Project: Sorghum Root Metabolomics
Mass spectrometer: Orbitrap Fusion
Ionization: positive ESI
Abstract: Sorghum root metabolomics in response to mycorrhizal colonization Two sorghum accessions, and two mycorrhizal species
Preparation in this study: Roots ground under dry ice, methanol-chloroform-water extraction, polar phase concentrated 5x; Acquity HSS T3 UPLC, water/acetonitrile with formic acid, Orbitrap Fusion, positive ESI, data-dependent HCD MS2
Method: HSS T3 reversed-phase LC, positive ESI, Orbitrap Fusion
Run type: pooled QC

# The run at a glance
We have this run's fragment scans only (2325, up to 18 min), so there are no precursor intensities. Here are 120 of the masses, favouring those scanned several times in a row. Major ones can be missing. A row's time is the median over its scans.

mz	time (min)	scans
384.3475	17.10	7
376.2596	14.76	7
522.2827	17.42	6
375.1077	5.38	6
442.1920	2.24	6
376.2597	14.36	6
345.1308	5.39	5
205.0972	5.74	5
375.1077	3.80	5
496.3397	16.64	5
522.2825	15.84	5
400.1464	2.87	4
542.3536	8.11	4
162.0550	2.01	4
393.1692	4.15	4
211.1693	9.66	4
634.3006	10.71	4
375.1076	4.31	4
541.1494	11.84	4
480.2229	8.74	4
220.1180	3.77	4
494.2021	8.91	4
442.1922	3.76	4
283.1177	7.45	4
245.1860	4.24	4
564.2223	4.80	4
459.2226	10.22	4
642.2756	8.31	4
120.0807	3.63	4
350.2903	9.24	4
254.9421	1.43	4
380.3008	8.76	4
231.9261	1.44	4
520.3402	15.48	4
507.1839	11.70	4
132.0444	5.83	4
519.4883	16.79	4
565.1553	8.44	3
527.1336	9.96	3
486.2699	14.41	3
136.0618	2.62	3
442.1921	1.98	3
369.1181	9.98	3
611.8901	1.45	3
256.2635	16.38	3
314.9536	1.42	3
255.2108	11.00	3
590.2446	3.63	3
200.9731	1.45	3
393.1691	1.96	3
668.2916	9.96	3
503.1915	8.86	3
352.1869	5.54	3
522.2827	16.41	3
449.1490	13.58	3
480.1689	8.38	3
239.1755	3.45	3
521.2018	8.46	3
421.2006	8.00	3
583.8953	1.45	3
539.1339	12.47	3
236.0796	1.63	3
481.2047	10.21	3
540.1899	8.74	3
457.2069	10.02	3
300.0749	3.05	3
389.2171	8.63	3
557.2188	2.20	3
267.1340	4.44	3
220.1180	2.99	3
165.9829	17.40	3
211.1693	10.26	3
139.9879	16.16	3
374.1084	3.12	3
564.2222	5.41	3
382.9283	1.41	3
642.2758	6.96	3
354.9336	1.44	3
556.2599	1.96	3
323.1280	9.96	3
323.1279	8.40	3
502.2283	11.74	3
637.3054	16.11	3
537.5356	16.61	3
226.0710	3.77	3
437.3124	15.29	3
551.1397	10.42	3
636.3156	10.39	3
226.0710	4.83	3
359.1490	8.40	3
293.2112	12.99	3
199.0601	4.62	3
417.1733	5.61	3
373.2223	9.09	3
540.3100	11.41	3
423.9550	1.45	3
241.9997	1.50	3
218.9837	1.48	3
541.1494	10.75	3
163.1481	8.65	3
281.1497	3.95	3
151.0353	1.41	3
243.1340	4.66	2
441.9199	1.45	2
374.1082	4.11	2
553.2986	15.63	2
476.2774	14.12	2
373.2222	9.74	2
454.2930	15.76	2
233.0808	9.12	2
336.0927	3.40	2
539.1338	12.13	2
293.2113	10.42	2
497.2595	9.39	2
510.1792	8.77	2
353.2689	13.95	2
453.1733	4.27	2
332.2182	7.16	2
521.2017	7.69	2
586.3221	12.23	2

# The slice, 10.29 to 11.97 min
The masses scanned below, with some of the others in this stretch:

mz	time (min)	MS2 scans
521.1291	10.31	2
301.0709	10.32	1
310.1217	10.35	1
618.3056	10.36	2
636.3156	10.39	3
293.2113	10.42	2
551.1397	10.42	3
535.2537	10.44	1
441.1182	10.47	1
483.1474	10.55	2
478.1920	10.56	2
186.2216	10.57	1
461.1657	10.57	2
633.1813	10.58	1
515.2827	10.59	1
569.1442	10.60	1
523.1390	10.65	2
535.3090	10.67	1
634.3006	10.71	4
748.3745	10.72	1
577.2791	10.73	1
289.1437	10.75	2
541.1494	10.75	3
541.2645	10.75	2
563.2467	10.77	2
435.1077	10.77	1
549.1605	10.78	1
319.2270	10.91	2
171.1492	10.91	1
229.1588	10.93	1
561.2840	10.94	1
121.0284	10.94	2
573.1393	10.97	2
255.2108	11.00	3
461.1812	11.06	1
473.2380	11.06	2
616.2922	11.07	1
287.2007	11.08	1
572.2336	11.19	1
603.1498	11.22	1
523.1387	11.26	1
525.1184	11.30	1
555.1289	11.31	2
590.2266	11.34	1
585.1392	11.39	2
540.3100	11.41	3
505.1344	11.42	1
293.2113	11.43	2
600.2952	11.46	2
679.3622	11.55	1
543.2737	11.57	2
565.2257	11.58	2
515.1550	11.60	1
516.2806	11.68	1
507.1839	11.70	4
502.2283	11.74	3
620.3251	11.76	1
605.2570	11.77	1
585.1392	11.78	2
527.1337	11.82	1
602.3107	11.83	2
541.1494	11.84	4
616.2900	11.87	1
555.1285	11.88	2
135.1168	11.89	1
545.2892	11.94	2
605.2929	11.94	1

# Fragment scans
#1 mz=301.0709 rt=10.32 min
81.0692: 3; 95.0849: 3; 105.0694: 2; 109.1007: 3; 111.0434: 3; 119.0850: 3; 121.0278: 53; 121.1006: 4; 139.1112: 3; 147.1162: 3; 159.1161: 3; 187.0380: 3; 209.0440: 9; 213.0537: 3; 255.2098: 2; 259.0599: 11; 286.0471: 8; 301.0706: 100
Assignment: Ion formula C16H13O6+; adduct and structure open.
Peak assignments: 301.0706 C16H13O6+ (precursor); 286.0471 C15H10O6+•; 259.0599 C14H11O5+ (C2H2O lost); 213.0537 C13H9O3+ (C3H4O3 lost); 209.0440 C10H9O5+ (C6H4O lost); 187.0380 C11H7O3+ (C5H6O3 lost); 121.0278 C7H5O2+ (C9H8O4 lost); 111.0434 C6H7O2+ (C10H6O4 lost); 105.0694 C8H9+ (C8H4O6 lost)

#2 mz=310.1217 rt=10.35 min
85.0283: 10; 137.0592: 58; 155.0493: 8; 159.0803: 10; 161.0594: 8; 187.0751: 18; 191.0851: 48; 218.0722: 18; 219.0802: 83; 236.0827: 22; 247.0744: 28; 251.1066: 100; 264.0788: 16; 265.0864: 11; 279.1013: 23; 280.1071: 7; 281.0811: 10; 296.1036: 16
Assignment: Mass differences fit C2H6O to 264.0788. By mass alone: 137.0592 C8H9O2+, 85.0283 C4H5O2+.

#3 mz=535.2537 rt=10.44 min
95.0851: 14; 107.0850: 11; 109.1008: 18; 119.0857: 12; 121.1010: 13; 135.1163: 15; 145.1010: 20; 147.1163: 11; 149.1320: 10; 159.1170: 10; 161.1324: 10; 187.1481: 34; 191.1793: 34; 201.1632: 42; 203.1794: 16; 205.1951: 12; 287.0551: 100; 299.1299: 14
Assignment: Likely formula C28H38O10 ([M+H]+, ion C28H39O10+).
Peak assignments: 205.1951 C15H25+; 203.1794 C15H23+; 201.1632 C15H21+; 191.1793 C14H23+; 187.1481 C14H19+; 161.1324 C12H17+; 159.1170 C12H15+; 149.1320 C11H17+; 147.1163 C11H15+; 145.1010 C11H13+; 135.1163 C10H15+; 121.1010 C9H13+; 119.0857 C9H11+; 109.1008 C8H13+; 107.0850 C8H11+; 95.0851 C7H11+

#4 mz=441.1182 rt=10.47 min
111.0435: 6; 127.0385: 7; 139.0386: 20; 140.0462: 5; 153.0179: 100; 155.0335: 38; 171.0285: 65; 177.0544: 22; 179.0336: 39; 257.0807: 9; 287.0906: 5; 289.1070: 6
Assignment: Likely formula C23H20O9 ([M+H]+, ion C23H21O9+).
Peak assignments: 289.1070 C16H17O5+ (C7H4O4 lost); 287.0906 C16H15O5+ (C7H6O4 lost); 257.0807 C15H13O4+ (C8H8O5 lost); 179.0336 C9H7O4+; 177.0544 C10H9O3+; 171.0285 C7H7O5+; 155.0335 C7H7O4+; 153.0179 C7H5O4+; 139.0386 C7H7O3+; 127.0385 C6H7O3+; 111.0435 C6H7O2+

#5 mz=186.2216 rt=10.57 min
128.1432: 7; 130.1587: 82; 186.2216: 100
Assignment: Ion formula C12H28N+; adduct and structure open. Likely class: Organonitrogen compounds.
Peak assignments: 186.2216 C12H28N+ (precursor); 130.1587 C8H20N+ (C4H8 lost); 128.1432 C8H18N+ (C4H10 lost)

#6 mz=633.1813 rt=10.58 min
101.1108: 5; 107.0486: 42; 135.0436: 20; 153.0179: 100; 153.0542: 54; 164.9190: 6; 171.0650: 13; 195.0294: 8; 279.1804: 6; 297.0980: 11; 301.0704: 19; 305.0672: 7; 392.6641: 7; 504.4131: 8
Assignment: Likely formula C30H32O15 ([M+H]+, ion C30H33O15+).
Peak assignments: 301.0704 C16H13O6+; 171.0650 C8H11O4+; 153.0542 C8H9O3+; 153.0179 C7H5O4+; 135.0436 C8H7O2+; 107.0486 C7H7O+

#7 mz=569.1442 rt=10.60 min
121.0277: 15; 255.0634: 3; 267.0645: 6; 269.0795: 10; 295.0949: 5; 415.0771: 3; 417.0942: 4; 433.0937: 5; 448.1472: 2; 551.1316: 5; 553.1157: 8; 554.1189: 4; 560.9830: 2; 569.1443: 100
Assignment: Ion formula C32H25O10+; adduct and structure open.
Peak assignments: 569.1443 C32H25O10+ (precursor); 551.1316 C32H23O9+ (H2O lost); 295.0949 C18H15O4+; 269.0795 C16H13O4+; 267.0645 C16H11O4+; 121.0277 C7H5O2+

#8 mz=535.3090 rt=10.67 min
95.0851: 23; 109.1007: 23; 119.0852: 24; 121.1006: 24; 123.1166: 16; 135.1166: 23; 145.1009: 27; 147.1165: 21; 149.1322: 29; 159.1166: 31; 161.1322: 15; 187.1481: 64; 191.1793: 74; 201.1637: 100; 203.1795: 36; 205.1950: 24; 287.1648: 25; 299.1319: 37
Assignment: Formula only (level 4): C30H46O6S, [M+H]+.
Peak assignments: 205.1950 C15H25+; 203.1795 C15H23+; 201.1637 C15H21+; 191.1793 C14H23+; 187.1481 C14H19+; 161.1322 C12H17+; 159.1166 C12H15+; 149.1322 C11H17+; 147.1165 C11H15+; 145.1009 C11H13+; 135.1166 C10H15+; 123.1166 C9H15+; 121.1006 C9H13+; 119.0852 C9H11+; 109.1007 C8H13+; 95.0851 C7H11+

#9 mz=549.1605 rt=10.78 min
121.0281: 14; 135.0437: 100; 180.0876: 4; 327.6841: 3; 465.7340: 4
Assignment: Tentative composition C26H29O13+.
Peak assignments: 135.0437 C8H7O2+; 121.0281 C7H5O2+

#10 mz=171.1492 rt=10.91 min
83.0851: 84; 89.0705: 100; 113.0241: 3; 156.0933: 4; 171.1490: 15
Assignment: Likely formula C9H18N2O ([M+H]+, ion C9H19N2O+).
Possible structures for C9H18N2O [M+H]+ (probability): 1-Cyclohexyl-3-ethylurea, CCNC(=O)NC1CCCCC1: 0.39; 3-Cyclohexyl-1,1-dimethylurea, CN(C)C(=O)NC1CCCCC1: 0.03; not listed: 0.58
Peak assignments: 171.1490 C9H19N2O+ (precursor); 89.0705 C3H9N2O+ (C6H10 lost); 83.0851 C6H11+ (C3H8N2O lost)

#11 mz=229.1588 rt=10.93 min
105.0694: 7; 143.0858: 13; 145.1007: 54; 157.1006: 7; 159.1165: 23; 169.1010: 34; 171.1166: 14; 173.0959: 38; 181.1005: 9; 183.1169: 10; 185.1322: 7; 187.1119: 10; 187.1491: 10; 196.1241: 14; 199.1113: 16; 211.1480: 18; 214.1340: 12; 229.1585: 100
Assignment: Ion formula C16H21O+; adduct and structure open.
Peak assignments: 229.1585 C16H21O+ (precursor); 214.1340 C15H18O+•; 211.1480 C16H19+ (H2O lost); 199.1113 C14H15O+ (C2H6 lost); 196.1241 C15H16+•; 187.1119 C13H15O+ (C3H6 lost); 185.1322 C14H17+ (C2H4O lost); 183.1169 C14H15+ (C2H6O lost); 181.1005 C14H13+; 173.0959 C12H13O+ (C4H8 lost); 171.1166 C13H15+ (C3H6O lost); 169.1010 C13H13+ (C3H8O lost); 159.1165 C12H15+ (C4H6O lost); 157.1006 C12H13+ (C4H8O lost); 145.1007 C11H13+ (C5H8O lost); 143.0858 C11H11+ (C5H10O lost); 105.0694 C8H9+ (C8H12O lost)

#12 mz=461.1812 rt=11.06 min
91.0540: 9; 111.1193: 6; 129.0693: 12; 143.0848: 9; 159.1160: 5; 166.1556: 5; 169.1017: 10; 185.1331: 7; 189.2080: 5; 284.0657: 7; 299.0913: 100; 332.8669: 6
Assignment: By mass alone: 159.1160 C12H15+, 143.0848 C11H11+, 129.0693 C10H9+, 91.0540 C7H7+.

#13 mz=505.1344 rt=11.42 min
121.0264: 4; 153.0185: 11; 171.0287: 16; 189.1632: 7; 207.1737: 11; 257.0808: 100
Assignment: Ion formula C24H25O12+; adduct and structure open. Likely class: Flavonoids.
Peak assignments: 257.0808 C15H13O4+; 171.0287 C7H7O5+; 153.0185 C7H5O4+

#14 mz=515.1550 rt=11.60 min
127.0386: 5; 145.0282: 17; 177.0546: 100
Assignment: Tentative composition C26H27O11+.
Peak assignments: 177.0546 C10H9O3+; 145.0282 C9H5O2+; 127.0386 C6H7O3+

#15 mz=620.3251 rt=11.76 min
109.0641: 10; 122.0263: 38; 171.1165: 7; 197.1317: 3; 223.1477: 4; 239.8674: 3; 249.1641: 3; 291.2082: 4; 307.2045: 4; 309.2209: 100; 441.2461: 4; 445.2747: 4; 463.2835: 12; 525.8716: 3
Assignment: Tentative composition C33H50NO8S+.
Peak assignments: 463.2835 C30H39O4+; 445.2747 C27H41O3S+ (C6H9NO5 lost); 309.2209 C22H29O+; 171.1165 C13H15+; 122.0263 C3H8NO2S+; 109.0641 C7H9O+

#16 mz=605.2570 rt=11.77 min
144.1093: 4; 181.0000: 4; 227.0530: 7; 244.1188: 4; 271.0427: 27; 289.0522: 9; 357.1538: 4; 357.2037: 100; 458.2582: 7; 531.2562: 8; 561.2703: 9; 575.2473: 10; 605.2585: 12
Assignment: Likely formula C29H42O12 ([M+Na]+, ion C29H42NaO12+).

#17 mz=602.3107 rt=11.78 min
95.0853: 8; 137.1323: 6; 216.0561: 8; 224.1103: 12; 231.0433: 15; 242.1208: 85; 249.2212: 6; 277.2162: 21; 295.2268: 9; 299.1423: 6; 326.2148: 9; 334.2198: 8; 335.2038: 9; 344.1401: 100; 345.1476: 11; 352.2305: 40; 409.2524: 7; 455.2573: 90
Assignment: By mass alone: 137.1323 C10H17+, 95.0853 C7H11+.

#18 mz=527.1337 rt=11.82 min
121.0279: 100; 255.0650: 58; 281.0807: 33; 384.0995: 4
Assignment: Tentative composition C30H23O9+.
Peak assignments: 281.0807 C17H13O4+; 255.0650 C15H11O4+; 121.0279 C7H5O2+

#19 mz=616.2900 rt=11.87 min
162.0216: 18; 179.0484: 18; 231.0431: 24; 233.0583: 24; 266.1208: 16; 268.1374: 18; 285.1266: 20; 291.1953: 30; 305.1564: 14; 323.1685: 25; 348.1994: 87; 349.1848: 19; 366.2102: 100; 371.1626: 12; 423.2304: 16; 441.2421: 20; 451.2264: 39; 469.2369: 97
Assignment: Tentative composition C28H46N3O10S+.
Peak assignments: 469.2369 C26H35N3O3S+•; 451.2264 C19H35N2O10+ (C9H11NS lost); 441.2421 C18H37N2O10+ (C10H9NS lost); 423.2304 C22H35N2O4S+ (C6H11NO6 lost); 371.1626 C17H27N2O5S+; 366.2102 C16H32NO8+; 349.1848 C16H29O8+; 323.1685 C14H27O8+; 305.1564 C18H25O2S+; 291.1953 C18H27O3+; 268.1374 C10H22NO7+; 266.1208 C14H20NO2S+; 162.0216 C5H8NO3S+

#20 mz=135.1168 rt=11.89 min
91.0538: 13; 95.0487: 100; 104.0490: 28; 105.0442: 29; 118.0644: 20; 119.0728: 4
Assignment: Tentative composition C10H15+. Some main peaks are unassigned, so the spectrum may be mixed.

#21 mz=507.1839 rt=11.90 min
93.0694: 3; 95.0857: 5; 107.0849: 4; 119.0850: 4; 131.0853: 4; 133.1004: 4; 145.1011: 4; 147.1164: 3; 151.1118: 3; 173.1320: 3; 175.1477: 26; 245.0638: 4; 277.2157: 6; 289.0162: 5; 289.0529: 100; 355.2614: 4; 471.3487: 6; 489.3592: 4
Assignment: Tentative composition C23H32NaO11+. A better scan would help confirm this.
Peak assignments: 289.0529 C9H14NaO9+; 289.0162 C8H10NaO10+; 277.2157 C18H29O2+; 175.1477 C13H19+; 95.0857 C7H11+

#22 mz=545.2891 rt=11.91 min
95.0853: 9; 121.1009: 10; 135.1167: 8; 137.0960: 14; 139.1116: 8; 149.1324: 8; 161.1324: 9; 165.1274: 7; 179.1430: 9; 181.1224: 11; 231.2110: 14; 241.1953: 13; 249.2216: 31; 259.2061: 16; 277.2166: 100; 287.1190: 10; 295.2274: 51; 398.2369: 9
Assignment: Tentative composition C26H45N2O8S+.

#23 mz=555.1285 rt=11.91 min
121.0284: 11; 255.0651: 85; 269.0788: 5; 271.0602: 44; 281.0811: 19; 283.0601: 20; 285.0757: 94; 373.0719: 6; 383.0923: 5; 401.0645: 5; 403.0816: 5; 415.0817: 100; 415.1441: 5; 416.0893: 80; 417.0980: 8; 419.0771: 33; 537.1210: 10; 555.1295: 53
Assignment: Tentative composition C31H23O10+.
Peak assignments: 555.1295 C31H23O10+ (precursor); 401.0645 C23H13O7+ (C8H10O3 lost); 285.0757 C16H13O5+; 283.0601 C16H11O5+; 271.0602 C15H11O5+; 255.0651 C15H11O4+; 121.0284 C7H5O2+

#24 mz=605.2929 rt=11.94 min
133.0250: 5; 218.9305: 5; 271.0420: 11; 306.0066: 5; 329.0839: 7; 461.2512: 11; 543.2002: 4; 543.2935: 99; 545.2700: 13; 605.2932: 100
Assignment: Likely formula C30H46O11 ([M+Na]+, ion C30H46NaO11+).

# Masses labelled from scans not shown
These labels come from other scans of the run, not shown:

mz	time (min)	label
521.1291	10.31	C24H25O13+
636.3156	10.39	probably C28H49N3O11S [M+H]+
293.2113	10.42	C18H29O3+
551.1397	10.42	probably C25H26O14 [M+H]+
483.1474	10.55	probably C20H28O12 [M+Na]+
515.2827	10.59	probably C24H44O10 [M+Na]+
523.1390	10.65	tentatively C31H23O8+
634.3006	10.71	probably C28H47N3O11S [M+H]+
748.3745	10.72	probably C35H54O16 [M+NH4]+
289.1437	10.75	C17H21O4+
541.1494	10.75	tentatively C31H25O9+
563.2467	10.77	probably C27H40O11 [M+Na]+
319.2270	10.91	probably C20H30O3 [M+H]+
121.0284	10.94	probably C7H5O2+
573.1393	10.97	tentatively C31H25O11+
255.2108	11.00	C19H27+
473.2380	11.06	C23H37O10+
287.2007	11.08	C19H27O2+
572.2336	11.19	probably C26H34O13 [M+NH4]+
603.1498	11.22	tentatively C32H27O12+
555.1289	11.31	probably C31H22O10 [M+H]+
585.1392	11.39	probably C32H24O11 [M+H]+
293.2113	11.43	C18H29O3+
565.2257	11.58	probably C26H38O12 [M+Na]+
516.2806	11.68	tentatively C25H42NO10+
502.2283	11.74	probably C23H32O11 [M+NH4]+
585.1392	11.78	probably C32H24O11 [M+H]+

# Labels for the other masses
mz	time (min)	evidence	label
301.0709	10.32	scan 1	C16H13O6+
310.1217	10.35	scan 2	unknown
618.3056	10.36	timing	probably [M+H-H2O]+ of the molecule that gives 636.3156 (C28H49N3O11S)
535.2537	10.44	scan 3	probably C28H38O10 [M+H]+
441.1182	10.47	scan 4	probably C23H20O9 [M+H]+
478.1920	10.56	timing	probably [M+NH4]+ of the molecule that gives 483.1474 (C20H28O12)
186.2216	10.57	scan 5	C12H28N+
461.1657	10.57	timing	probably [M+H]+ of the molecule that gives 483.1474 (C20H28O12)
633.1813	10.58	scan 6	probably C30H32O15 [M+H]+
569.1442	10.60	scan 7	C32H25O10+
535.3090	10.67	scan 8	probably C30H46O6S [M+H]+
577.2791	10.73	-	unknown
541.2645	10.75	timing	probably [M+H]+ of the molecule that gives 563.2467 (C27H40O11)
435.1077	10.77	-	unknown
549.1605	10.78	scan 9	tentatively C26H29O13+
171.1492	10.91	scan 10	probably C9H18N2O [M+H]+
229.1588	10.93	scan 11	C16H21O+
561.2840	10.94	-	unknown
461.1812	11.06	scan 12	unknown
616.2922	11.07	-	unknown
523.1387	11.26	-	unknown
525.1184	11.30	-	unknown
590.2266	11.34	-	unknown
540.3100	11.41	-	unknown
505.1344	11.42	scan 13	C24H25O12+
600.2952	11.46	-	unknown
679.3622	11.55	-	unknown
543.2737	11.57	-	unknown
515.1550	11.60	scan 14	tentatively C26H27O11+
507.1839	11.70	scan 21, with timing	probably [M+Na]+ of the molecule that gives 502.2283 (C23H32O11)
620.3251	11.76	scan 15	tentatively C33H50NO8S+
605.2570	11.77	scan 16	probably C29H42O12 [M+Na]+
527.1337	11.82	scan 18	tentatively C30H23O9+
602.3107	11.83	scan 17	unknown
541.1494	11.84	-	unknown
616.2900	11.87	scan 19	tentatively C28H46N3O10S+
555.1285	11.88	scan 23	tentatively C31H23O10+
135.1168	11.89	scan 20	tentatively C10H15+ (the spectrum may be mixed)
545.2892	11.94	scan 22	tentatively C26H45N2O8S+
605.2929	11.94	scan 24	probably C30H46O11 [M+Na]+

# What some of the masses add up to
- At 10.39 min, 2 masses probably come from one molecule, C28H49N3O11S: 636.3156 [M+H]+ and 618.3056 [M+H-H2O]+.
- At 10.55 min, 3 masses probably come from one molecule, C20H28O12: 483.1474 [M+Na]+, 461.1657 [M+H]+ and 478.1920 [M+NH4]+.
- At 10.77 min, 2 masses probably come from one molecule, C27H40O11: 563.2467 [M+Na]+ and 541.2645 [M+H]+.
- At 11.74 min, 2 masses probably come from one molecule, C23H32O11: 502.2283 [M+NH4]+ and 507.1839 [M+Na]+.